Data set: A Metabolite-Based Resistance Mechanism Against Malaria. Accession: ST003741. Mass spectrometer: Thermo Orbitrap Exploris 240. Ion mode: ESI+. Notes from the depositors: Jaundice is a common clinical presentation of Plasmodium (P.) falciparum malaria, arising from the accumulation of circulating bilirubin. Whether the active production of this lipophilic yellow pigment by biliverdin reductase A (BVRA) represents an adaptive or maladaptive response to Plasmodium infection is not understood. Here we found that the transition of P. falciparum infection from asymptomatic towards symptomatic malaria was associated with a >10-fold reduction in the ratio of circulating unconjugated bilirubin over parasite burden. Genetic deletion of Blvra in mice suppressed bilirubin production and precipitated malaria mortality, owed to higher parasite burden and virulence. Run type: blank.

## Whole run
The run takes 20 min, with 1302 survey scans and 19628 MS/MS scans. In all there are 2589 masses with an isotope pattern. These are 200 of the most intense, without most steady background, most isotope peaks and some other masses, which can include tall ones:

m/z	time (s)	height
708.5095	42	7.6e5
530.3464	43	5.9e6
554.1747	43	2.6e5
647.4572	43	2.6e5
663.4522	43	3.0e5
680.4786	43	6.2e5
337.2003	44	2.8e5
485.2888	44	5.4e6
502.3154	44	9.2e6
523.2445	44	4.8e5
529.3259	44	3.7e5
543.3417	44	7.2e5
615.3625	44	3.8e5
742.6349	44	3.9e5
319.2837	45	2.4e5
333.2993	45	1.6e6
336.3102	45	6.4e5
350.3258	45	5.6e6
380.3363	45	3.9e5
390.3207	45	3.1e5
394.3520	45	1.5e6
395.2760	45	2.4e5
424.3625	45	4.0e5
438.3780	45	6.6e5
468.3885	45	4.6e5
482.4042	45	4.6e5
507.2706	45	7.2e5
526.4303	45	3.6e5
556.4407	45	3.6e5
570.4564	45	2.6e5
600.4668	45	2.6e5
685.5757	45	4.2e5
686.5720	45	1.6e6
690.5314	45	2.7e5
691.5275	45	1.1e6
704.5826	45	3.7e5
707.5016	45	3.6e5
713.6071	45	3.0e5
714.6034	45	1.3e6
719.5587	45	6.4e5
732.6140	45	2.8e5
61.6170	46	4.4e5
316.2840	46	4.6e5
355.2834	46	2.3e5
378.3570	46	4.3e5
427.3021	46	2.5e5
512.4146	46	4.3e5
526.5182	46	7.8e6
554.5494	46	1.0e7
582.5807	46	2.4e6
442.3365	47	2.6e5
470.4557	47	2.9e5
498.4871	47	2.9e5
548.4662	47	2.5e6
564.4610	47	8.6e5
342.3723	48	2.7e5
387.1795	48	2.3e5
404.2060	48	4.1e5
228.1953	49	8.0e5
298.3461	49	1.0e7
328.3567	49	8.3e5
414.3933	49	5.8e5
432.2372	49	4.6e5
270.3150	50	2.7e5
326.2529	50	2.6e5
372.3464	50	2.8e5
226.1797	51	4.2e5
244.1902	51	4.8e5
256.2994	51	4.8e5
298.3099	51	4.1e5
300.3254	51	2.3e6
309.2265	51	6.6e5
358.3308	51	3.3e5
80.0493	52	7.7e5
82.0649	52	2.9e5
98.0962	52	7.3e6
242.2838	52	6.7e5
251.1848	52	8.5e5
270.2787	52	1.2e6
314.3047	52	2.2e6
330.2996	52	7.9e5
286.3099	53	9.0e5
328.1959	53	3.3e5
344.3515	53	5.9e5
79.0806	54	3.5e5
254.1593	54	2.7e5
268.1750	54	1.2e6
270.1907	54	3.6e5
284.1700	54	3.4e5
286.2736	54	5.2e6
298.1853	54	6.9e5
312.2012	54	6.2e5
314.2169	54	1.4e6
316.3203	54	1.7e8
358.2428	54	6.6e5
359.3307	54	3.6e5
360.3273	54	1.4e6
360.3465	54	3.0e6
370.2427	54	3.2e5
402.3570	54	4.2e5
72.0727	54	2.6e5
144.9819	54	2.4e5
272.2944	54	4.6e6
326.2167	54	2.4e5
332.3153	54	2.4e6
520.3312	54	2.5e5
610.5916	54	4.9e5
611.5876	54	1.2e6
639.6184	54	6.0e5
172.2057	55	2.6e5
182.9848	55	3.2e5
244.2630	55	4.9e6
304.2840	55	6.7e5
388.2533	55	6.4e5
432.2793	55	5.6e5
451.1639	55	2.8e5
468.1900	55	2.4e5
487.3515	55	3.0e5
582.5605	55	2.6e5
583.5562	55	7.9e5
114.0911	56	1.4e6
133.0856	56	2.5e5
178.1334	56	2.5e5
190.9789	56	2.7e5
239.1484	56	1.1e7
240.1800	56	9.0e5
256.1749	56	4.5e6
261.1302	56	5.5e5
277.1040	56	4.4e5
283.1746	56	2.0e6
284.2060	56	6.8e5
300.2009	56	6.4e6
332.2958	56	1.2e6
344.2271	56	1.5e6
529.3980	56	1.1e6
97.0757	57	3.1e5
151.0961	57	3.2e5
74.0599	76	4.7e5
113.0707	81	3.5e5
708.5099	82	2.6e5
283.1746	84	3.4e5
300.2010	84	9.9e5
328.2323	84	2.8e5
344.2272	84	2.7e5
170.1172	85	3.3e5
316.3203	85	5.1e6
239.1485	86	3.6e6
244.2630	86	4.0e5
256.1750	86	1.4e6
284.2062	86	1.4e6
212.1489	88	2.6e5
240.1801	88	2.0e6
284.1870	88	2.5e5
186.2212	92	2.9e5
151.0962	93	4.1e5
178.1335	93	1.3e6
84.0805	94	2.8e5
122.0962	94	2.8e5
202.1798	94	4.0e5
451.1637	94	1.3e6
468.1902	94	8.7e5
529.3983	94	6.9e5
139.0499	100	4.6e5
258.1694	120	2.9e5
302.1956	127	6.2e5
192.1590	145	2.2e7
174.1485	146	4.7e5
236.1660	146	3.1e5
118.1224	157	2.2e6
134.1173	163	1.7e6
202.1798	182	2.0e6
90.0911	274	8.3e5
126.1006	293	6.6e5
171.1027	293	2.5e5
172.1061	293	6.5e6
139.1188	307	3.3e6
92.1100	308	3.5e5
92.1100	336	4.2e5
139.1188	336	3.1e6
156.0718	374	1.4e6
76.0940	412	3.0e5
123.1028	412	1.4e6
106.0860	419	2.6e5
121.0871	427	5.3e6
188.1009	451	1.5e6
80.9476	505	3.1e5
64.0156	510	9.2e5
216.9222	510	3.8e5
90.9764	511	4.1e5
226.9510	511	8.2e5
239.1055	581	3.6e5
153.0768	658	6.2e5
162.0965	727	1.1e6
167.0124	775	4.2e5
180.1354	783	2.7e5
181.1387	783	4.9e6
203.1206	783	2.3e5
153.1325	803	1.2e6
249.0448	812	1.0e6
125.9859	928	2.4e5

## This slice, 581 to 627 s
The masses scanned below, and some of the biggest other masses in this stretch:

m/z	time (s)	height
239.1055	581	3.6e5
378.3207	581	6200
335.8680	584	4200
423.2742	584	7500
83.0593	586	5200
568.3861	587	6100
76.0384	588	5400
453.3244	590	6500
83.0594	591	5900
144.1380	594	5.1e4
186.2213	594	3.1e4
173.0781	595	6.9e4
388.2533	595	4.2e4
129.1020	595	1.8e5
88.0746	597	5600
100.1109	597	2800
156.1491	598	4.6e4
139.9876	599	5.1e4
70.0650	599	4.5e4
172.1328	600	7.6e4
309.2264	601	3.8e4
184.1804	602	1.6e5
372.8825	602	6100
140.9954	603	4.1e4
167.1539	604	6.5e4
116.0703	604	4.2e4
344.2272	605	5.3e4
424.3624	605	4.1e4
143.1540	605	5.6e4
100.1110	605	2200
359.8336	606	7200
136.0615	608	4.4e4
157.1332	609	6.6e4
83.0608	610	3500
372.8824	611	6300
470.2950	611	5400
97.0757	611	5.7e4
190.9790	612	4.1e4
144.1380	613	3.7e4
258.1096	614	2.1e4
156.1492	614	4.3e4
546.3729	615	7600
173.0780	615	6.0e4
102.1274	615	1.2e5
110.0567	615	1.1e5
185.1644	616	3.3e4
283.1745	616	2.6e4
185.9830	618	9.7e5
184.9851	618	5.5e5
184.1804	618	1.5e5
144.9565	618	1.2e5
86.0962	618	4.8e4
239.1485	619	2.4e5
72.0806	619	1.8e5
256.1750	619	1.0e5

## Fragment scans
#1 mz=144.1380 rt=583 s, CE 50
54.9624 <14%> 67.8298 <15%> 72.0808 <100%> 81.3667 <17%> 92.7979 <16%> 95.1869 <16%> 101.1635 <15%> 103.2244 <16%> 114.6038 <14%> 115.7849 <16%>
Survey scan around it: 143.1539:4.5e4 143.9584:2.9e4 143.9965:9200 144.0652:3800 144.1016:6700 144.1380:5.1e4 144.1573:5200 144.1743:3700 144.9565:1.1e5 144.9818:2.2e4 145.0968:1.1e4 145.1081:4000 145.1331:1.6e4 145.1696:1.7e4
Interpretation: Composition C8H18NO+; not identified further. This scan alone may not settle the call. Much of the strong signal is not assigned to this ion. The spectrum may be mixed.

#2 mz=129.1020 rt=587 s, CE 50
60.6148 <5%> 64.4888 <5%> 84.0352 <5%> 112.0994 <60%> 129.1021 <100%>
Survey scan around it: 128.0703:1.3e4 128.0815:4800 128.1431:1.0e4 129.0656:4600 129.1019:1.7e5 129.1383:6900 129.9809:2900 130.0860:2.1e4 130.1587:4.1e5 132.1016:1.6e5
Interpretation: Ion C6H13N2O+, likely [M+H]+ of C6H12N2O; structure open. This scan alone may not settle the call.
Possible structures for C6H12N2O [M+H]+ (probability):
- N-(3,4,5,6-tetrahydro-2H-azepin-7-yl)hydroxylamine, ONC1=NCCCCC1: 0.25
- something else: 0.75

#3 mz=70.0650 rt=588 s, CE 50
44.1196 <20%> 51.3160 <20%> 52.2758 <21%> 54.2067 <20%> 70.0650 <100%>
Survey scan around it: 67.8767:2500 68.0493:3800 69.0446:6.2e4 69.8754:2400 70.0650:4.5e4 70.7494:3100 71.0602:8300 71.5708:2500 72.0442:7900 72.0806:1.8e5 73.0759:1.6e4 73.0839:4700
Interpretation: Composition C4H8N+; not identified further. May be an in-source fragment.

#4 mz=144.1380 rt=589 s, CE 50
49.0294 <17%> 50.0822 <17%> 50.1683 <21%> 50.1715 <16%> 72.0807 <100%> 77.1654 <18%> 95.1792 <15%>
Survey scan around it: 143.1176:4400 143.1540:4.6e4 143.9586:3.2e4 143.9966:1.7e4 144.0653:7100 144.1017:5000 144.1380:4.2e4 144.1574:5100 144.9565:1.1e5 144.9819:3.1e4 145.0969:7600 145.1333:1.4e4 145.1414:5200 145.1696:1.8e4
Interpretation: Composition C8H18NO+; not identified further. This scan alone may not settle the call. Much of the strong signal is not assigned to this ion. The spectrum may be mixed.

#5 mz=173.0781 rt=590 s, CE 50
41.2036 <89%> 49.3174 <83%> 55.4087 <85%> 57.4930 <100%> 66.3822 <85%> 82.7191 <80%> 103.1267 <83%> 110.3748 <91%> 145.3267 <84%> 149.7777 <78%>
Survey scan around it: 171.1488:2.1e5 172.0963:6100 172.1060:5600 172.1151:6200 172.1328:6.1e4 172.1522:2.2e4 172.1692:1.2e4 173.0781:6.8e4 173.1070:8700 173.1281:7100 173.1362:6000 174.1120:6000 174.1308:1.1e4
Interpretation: Composition C6H14NaO4+; not identified further. Another ion of the same compound would help confirm this. Much of the strong signal is not assigned to this ion.

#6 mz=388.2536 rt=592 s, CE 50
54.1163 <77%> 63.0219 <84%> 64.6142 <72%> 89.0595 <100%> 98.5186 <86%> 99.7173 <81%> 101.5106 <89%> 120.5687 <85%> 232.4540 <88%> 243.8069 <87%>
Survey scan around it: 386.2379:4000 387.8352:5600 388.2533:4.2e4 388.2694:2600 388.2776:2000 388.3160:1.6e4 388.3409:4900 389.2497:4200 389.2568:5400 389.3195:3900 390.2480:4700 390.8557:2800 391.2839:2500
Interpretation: Tentatively Octaethylene glycol, OCCOCCOCCOCCOCCOCCOCCOCCO (C16H34O9, [M+NH4]+). Much of the strong signal is not assigned to this ion.

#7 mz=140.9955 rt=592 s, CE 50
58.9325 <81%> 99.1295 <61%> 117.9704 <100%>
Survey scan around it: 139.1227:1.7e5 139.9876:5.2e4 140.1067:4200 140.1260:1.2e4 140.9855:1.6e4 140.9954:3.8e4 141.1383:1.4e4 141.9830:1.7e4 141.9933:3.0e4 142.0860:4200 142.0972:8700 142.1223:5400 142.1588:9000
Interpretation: Reads as inorganic or metal-containing ion. This scan alone may not settle the call. The spectrum may be mixed.

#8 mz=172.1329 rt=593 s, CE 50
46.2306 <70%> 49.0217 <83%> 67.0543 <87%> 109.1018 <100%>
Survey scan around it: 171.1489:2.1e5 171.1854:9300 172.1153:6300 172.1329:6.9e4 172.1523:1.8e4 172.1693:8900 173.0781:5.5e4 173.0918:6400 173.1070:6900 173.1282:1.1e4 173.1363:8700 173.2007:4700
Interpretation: Composition C9H18NO2+; not identified further.
Annotated peaks:
- 109.1018: C8H13+
- 67.0543: C5H7+

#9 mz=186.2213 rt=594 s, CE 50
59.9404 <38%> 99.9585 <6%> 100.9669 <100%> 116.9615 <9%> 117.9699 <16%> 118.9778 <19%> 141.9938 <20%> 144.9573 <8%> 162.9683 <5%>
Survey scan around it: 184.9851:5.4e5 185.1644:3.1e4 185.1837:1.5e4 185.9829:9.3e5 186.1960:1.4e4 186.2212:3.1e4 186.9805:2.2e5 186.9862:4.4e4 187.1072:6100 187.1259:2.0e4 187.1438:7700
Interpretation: Tentative composition C12H28N+. This spectrum alone may not be enough to confirm it. Much of the strong signal is not assigned to this ion. The spectrum may be mixed.

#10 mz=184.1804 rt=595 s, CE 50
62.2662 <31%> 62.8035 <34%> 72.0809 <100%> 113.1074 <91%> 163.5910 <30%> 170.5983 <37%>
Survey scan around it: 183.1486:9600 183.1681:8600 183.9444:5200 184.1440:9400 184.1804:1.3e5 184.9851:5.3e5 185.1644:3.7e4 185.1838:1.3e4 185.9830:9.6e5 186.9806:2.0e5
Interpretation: Composition C10H22N3+; not identified further.
Annotated peaks:
- 113.1074: C6H13N2+
- 72.0809: C4H10N+

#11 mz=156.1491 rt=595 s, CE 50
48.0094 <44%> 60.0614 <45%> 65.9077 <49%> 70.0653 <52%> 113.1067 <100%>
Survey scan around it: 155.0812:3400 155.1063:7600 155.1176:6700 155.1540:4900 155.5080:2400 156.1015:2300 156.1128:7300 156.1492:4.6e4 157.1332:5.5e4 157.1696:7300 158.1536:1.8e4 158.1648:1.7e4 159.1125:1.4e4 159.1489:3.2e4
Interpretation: Composition C8H18N3+; not identified further.
Annotated peaks:
- 113.1067: C6H13N2+
- 70.0653: C4H8N+

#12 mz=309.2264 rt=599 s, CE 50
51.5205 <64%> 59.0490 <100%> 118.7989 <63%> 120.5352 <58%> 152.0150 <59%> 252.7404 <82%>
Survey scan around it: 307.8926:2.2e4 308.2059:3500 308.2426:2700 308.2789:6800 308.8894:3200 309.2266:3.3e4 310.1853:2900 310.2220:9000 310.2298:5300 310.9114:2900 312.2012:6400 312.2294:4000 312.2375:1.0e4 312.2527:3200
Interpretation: Tentative composition C15H33O6+. This scan alone may not settle the call. Much of the strong signal is not assigned to this ion.

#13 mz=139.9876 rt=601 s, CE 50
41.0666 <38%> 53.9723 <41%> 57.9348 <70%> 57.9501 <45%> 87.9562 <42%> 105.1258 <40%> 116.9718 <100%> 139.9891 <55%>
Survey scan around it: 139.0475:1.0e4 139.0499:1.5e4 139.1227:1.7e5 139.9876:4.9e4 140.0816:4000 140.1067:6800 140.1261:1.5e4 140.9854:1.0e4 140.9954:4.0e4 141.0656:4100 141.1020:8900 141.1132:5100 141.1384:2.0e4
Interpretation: Reads as inorganic or metal-containing ion.

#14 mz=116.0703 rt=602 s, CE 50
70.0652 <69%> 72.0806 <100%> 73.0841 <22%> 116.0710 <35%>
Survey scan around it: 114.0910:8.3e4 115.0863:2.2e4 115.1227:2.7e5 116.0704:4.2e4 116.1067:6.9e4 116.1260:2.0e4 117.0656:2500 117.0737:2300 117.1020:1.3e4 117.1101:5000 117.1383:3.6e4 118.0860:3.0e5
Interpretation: Ion C5H10NO2+, likely [M+H]+ of C5H9NO2; structure open.
Annotated peaks:
- 116.0710: precursor
- 72.0806: C4H10N+
- 70.0652: C4H8N+
Possible structures for C5H9NO2 [M+H]+ (probability):
- Proline, O=C(O)C1CCCN1: 0.31
- 2-imino-3-methylbutanoic acid, CC(C)C(=N)C(=O)O: 0.05
- 2-iminopentanoic acid, CCCC(=N)C(=O)O: 0.04
- something else: 0.60

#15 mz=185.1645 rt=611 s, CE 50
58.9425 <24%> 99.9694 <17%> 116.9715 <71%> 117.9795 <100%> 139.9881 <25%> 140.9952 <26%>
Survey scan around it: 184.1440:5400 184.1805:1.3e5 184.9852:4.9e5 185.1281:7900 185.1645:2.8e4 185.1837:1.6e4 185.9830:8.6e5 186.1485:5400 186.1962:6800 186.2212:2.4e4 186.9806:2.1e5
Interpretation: Composition C10H21N2O+; not identified further. Another ion of the same compound would help confirm this. Much of the strong signal is not assigned to this ion. The spectrum may be mixed.

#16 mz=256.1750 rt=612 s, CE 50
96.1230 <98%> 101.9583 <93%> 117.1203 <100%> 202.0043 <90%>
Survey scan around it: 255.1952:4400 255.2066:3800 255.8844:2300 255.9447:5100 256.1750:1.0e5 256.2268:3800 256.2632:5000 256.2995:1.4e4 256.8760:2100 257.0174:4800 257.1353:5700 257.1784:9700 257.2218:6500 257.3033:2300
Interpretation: Composition C10H26NO6+; not identified further. Another ion of the same compound would help confirm this. Much of the strong signal is not assigned to this ion.

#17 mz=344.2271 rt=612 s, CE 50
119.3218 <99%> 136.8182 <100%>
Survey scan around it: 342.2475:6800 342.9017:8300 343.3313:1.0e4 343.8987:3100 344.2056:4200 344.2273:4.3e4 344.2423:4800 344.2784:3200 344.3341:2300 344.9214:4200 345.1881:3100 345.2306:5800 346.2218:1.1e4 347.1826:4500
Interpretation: Tentative composition C14H34NO8+. This scan alone may not settle the call. Much of the strong signal is not assigned to this ion.

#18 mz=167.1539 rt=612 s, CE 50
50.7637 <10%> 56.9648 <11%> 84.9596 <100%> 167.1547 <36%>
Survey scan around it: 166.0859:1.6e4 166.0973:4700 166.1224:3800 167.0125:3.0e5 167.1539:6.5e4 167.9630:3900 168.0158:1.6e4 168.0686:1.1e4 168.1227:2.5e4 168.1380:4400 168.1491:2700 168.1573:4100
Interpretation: Reads as inorganic or metal-containing ion. This scan alone may not settle the call. The spectrum may be mixed.

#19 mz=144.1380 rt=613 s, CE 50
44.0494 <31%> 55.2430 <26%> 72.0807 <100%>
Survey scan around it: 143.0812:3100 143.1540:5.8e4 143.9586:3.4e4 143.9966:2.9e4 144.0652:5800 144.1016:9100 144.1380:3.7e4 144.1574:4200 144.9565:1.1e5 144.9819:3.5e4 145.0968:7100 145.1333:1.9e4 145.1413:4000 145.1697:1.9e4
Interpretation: Ion C8H18NO+, likely [M+H]+ of C8H17NO; structure open. The spectrum may be mixed.
Annotated peaks:
- 72.0807: C4H10N+
- 44.0494: C2H6N+

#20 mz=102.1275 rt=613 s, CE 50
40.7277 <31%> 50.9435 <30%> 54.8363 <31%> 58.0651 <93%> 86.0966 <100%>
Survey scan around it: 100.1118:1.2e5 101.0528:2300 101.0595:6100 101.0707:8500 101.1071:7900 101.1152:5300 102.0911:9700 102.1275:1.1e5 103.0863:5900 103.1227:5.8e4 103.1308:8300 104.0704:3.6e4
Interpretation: Ion C6H16N+, likely [M+H]+ of C6H15N; structure open.
Annotated peaks:
- 86.0966: C5H12N+
- 58.0651: C3H8N+
Possible structures for C6H15N [M+H]+ (probability):
- 1,3-Dimethylbutylamine, CC(C)CC(C)N: 0.25
- Triethylamine, CCN(CC)CC: 0.15
- N,N-dimethylbutylamine, CCCCN(C)C: 0.08
- something else: 0.52

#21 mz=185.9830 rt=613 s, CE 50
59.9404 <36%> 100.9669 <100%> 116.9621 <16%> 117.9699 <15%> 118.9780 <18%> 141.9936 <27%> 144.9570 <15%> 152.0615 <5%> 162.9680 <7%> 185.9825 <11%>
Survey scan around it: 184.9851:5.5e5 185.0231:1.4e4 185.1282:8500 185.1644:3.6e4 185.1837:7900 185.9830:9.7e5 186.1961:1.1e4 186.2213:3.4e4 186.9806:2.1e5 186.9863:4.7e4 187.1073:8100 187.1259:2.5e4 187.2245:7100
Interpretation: Reads as inorganic or metal-containing ion.

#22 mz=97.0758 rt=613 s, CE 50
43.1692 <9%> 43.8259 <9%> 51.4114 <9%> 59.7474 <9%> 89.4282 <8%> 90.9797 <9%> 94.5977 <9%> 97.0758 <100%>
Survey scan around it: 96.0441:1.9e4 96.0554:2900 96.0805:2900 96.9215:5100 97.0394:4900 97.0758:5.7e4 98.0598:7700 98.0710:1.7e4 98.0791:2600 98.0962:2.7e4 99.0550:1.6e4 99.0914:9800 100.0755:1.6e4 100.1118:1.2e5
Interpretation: Tentative composition C5H9N2+. This scan alone may not settle the call.

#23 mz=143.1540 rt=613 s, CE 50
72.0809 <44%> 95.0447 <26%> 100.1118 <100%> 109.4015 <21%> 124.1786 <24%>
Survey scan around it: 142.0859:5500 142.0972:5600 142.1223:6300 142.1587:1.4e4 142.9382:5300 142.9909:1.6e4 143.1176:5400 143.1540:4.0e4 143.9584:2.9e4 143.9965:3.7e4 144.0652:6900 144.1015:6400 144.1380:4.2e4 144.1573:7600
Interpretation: Composition C8H19N2+; not identified further.
Annotated peaks:
- 100.1118: C6H14N+
- 72.0809: C4H10N+

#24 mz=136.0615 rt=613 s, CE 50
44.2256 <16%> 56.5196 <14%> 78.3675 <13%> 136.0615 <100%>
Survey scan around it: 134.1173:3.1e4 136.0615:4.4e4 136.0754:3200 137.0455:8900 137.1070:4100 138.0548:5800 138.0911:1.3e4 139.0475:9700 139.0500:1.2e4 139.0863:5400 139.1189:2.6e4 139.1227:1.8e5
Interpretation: Composition C5H6N5+; not identified further. This scan alone may not settle the call.

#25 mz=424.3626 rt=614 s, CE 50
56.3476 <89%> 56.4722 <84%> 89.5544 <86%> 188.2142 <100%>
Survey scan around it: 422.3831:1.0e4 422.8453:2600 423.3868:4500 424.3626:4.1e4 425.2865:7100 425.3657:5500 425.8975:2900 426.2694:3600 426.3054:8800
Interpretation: Tentative composition C22H50NO6+. This scan alone may not settle the call. Much of the strong signal is not assigned to this ion.

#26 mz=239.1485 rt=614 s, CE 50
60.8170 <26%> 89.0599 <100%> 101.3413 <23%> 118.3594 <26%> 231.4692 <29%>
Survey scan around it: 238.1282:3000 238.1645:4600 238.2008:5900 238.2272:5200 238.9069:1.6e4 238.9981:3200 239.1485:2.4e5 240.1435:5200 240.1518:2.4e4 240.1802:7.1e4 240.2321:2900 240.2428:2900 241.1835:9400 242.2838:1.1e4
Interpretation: Composition C10H23O6+; not identified further. This scan alone may not settle the call. Much of the strong signal is not assigned to this ion.

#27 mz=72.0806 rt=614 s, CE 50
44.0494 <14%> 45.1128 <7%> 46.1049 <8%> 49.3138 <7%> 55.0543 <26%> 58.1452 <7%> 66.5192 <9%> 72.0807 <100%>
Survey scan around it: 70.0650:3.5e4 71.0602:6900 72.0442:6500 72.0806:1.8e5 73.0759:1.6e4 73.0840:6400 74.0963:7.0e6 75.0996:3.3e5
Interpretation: Ion C4H10N+, likely [M+H]+ of C4H9N; structure open.
Annotated peaks:
- 72.0807: precursor
- 55.0543: C4H7+
- 44.0494: C2H6N+
Possible structures for C4H9N [M+H]+ (probability):
- Pyrrolidine, C1CCNC1: 0.18
- butan-1-imine, CCCC=N: 0.03
- something else: 0.79

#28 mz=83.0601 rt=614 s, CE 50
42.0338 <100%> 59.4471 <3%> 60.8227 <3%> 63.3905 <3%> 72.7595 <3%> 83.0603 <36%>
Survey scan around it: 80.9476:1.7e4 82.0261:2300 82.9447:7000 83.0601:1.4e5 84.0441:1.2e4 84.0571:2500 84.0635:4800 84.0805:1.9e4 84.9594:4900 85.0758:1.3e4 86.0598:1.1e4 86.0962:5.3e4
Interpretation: Composition C4H7N2+; not identified further. This scan alone may not settle the call.
Annotated peaks:
- 83.0603: precursor
- 42.0338: C2H4N+

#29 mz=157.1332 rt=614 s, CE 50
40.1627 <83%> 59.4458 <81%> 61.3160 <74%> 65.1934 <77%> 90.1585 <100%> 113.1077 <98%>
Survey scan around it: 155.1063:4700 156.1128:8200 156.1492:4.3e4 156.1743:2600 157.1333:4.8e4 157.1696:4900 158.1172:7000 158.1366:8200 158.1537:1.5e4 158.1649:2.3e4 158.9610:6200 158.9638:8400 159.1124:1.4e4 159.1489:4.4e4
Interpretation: Composition C8H17N2O+; not identified further. This scan alone may not settle the call. Much of the strong signal is not assigned to this ion.

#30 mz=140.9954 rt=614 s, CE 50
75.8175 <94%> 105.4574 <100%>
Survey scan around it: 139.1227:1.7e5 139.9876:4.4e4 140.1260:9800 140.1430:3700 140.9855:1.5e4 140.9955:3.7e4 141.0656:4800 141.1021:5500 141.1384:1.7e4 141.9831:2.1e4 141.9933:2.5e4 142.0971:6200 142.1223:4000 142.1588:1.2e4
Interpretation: Reads as inorganic or metal-containing ion. This scan alone may not settle the call. The spectrum may be mixed.

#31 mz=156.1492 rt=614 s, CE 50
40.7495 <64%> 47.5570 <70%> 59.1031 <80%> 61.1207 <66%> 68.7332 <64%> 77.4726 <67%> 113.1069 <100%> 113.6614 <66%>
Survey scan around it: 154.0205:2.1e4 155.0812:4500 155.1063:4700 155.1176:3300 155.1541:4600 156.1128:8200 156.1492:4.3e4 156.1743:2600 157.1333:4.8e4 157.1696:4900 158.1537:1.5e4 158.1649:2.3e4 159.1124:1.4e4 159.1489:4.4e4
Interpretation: Composition C8H18N3+; not identified further. This scan alone may not settle the call. Much of the strong signal is not assigned to this ion.

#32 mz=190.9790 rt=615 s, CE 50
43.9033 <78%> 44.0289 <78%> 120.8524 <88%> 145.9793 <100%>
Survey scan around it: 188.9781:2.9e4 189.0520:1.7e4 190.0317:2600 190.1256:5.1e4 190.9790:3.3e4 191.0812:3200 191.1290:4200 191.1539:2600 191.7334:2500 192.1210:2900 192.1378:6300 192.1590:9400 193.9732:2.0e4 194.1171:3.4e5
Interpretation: Reads as inorganic or metal-containing ion.

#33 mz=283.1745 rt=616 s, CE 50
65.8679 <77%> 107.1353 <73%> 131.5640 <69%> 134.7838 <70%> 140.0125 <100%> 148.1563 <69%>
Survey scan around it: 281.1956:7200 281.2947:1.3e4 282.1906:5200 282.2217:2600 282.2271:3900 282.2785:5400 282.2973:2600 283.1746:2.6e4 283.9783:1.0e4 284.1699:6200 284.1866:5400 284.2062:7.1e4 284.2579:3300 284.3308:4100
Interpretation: Tentative composition C12H27O7+. This scan alone may not settle the call. Much of the strong signal is not assigned to this ion.

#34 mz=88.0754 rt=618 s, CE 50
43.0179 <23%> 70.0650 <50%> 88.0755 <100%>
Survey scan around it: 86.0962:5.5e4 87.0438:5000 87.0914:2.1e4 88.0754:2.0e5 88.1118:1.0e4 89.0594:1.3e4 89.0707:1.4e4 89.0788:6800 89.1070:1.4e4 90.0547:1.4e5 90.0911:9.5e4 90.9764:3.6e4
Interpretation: Ion C4H10NO+, likely [M+H]+ of C4H9NO; structure open.
Annotated peaks:
- 88.0755: precursor
- 70.0650: C4H8N+
- 43.0179: C2H3O+
Possible structures for C4H9NO [M+H]+ (probability):
- Dimethylacetamide, CC(=O)N(C)C: 0.24
- 3-aminobutan-2-one, CC(=O)C(C)N: 0.07
- pyrrolidin-3-ol, OC1CCNC1: 0.04
- 2-(1-Aziridinyl)ethanol, OCCN1CC1: 0.03
- something else: 0.62

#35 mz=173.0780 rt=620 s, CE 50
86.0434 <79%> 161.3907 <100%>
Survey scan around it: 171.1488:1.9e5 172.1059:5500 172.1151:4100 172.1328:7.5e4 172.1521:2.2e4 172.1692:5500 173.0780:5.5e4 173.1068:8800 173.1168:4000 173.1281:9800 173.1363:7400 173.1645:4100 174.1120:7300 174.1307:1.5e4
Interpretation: Composition C6H14NaO4+; not identified further. Another ion of the same compound would help confirm this. Much of the strong signal is not assigned to this ion.

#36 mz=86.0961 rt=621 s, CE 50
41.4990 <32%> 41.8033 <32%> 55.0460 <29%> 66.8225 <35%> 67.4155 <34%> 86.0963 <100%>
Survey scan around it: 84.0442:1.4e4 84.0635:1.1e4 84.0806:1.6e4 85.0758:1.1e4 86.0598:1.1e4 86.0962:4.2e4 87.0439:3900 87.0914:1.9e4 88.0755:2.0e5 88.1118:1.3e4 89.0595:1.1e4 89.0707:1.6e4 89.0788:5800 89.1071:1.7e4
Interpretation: Tentative composition C5H12N+. This scan alone may not settle the call. Much of the strong signal is not assigned to this ion.

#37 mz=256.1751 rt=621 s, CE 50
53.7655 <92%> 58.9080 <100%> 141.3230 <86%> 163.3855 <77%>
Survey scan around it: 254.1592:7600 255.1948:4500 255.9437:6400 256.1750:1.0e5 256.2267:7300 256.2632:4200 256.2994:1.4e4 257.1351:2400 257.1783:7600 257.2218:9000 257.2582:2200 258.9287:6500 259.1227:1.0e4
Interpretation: Tentative composition C10H26NO6+. Another ion of the same compound would help confirm this. Much of the strong signal is not assigned to this ion.

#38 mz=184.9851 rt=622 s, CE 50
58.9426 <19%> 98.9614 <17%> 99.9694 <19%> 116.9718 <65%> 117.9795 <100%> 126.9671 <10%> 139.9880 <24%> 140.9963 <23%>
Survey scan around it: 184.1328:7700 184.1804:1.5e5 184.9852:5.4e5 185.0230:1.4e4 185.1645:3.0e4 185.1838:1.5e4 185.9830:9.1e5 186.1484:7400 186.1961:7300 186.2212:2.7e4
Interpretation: Reads as inorganic or metal-containing ion.

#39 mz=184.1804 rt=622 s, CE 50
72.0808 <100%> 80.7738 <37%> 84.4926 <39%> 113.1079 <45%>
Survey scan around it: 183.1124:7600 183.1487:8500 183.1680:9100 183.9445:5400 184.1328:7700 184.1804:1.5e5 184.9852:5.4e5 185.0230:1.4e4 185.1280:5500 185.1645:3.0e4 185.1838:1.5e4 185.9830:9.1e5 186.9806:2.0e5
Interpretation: Composition C10H22N3+; not identified further.
Annotated peaks:
- 113.1079: C6H13N2+
- 72.0808: C4H10N+

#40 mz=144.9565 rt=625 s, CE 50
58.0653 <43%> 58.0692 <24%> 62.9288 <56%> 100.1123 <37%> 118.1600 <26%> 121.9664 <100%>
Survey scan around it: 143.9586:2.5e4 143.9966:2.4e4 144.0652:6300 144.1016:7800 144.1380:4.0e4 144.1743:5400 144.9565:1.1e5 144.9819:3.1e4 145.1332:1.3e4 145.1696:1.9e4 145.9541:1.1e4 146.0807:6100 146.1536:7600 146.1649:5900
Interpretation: Reads as inorganic or metal-containing ion.

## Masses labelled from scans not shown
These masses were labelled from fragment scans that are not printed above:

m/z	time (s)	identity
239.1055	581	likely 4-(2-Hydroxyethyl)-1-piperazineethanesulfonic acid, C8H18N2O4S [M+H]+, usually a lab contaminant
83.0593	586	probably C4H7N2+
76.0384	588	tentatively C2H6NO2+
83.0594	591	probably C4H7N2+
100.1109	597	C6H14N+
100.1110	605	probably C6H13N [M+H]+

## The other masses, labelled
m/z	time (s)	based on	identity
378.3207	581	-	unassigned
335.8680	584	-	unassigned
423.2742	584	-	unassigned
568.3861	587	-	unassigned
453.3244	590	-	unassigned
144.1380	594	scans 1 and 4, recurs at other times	probably C8H18NO+ (the spectrum may be mixed) (perhaps background, or a peak's tail)
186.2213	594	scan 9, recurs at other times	tentatively C12H28N+ (the spectrum may be mixed) (perhaps background, or a peak's tail)
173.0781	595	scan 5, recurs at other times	probably C6H14NaO4+ (the spectrum may be mixed) (perhaps background, or a peak's tail)
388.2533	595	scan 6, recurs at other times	tentatively Octaethylene glycol, C16H34O9 [M+NH4]+ (the spectrum may be mixed), usually a lab contaminant (perhaps background, or a peak's tail)
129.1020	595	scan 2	probably C6H12N2O [M+H]+
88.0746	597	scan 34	probably C4H9NO [M+H]+
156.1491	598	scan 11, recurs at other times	C8H18N3+ (perhaps background, or a peak's tail)
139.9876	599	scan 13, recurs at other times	probably an inorganic or metal-containing ion (perhaps background, or a peak's tail)
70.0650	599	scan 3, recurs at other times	probably C4H8N+ (perhaps background, or a peak's tail)
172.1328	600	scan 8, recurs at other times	C9H18NO2+ (perhaps background, or a peak's tail)
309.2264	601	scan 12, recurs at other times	tentatively C15H33O6+ (the spectrum may be mixed) (perhaps background, or a peak's tail)
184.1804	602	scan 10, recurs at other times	C10H22N3+ (perhaps background, or a peak's tail)
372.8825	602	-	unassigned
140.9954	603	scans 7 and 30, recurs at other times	probably an inorganic or metal-containing ion (perhaps background, or a peak's tail)
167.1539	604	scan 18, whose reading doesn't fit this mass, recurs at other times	unassigned (perhaps background, or a peak's tail)
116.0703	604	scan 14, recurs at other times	probably C5H9NO2 [M+H]+ (perhaps background, or a peak's tail)
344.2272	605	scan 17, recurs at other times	tentatively C14H34NO8+ (the spectrum may be mixed) (perhaps background, or a peak's tail)
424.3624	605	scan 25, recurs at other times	tentatively C22H50NO6+ (the spectrum may be mixed) (perhaps background, or a peak's tail)
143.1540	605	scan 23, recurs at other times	C8H19N2+ (perhaps background, or a peak's tail)
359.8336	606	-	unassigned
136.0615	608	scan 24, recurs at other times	probably C5H6N5+ (perhaps background, or a peak's tail)
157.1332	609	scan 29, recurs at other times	probably C8H17N2O+ (the spectrum may be mixed) (perhaps background, or a peak's tail)
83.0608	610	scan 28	probably C4H7N2+
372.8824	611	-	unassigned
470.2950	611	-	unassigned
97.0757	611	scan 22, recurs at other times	tentatively C5H9N2+ (perhaps background, or a peak's tail)
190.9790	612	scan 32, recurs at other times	probably an inorganic or metal-containing ion (perhaps background, or a peak's tail)
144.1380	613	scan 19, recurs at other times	probably C8H17NO [M+H]+ (the spectrum may be mixed) (perhaps background, or a peak's tail)
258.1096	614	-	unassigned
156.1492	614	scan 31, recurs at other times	probably C8H18N3+ (the spectrum may be mixed) (perhaps background, or a peak's tail)
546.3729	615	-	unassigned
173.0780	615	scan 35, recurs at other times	probably C6H14NaO4+ (the spectrum may be mixed) (perhaps background, or a peak's tail)
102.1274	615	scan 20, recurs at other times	probably C6H15N [M+H]+ (perhaps background, or a peak's tail)
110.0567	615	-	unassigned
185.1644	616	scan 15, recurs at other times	probably C10H21N2O+ (the spectrum may be mixed) (perhaps background, or a peak's tail)
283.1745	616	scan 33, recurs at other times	tentatively C12H27O7+ (the spectrum may be mixed) (perhaps background, or a peak's tail)
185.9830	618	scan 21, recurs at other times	probably an inorganic or metal-containing ion (perhaps background, or a peak's tail)
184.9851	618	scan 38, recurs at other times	probably an inorganic or metal-containing ion (perhaps background, or a peak's tail)
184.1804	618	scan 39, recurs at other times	C10H22N3+ (perhaps background, or a peak's tail)
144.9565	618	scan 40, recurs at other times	probably an inorganic or metal-containing ion (perhaps background, or a peak's tail)
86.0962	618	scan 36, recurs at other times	tentatively C5H12N+ (the spectrum may be mixed) (perhaps background, or a peak's tail)
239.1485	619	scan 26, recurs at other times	probably C10H23O6+ (the spectrum may be mixed) (perhaps background, or a peak's tail)
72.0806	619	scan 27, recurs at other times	probably C4H9N [M+H]+ (perhaps background, or a peak's tail)
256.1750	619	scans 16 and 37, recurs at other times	probably C10H26NO6+ (the spectrum may be mixed) (perhaps background, or a peak's tail)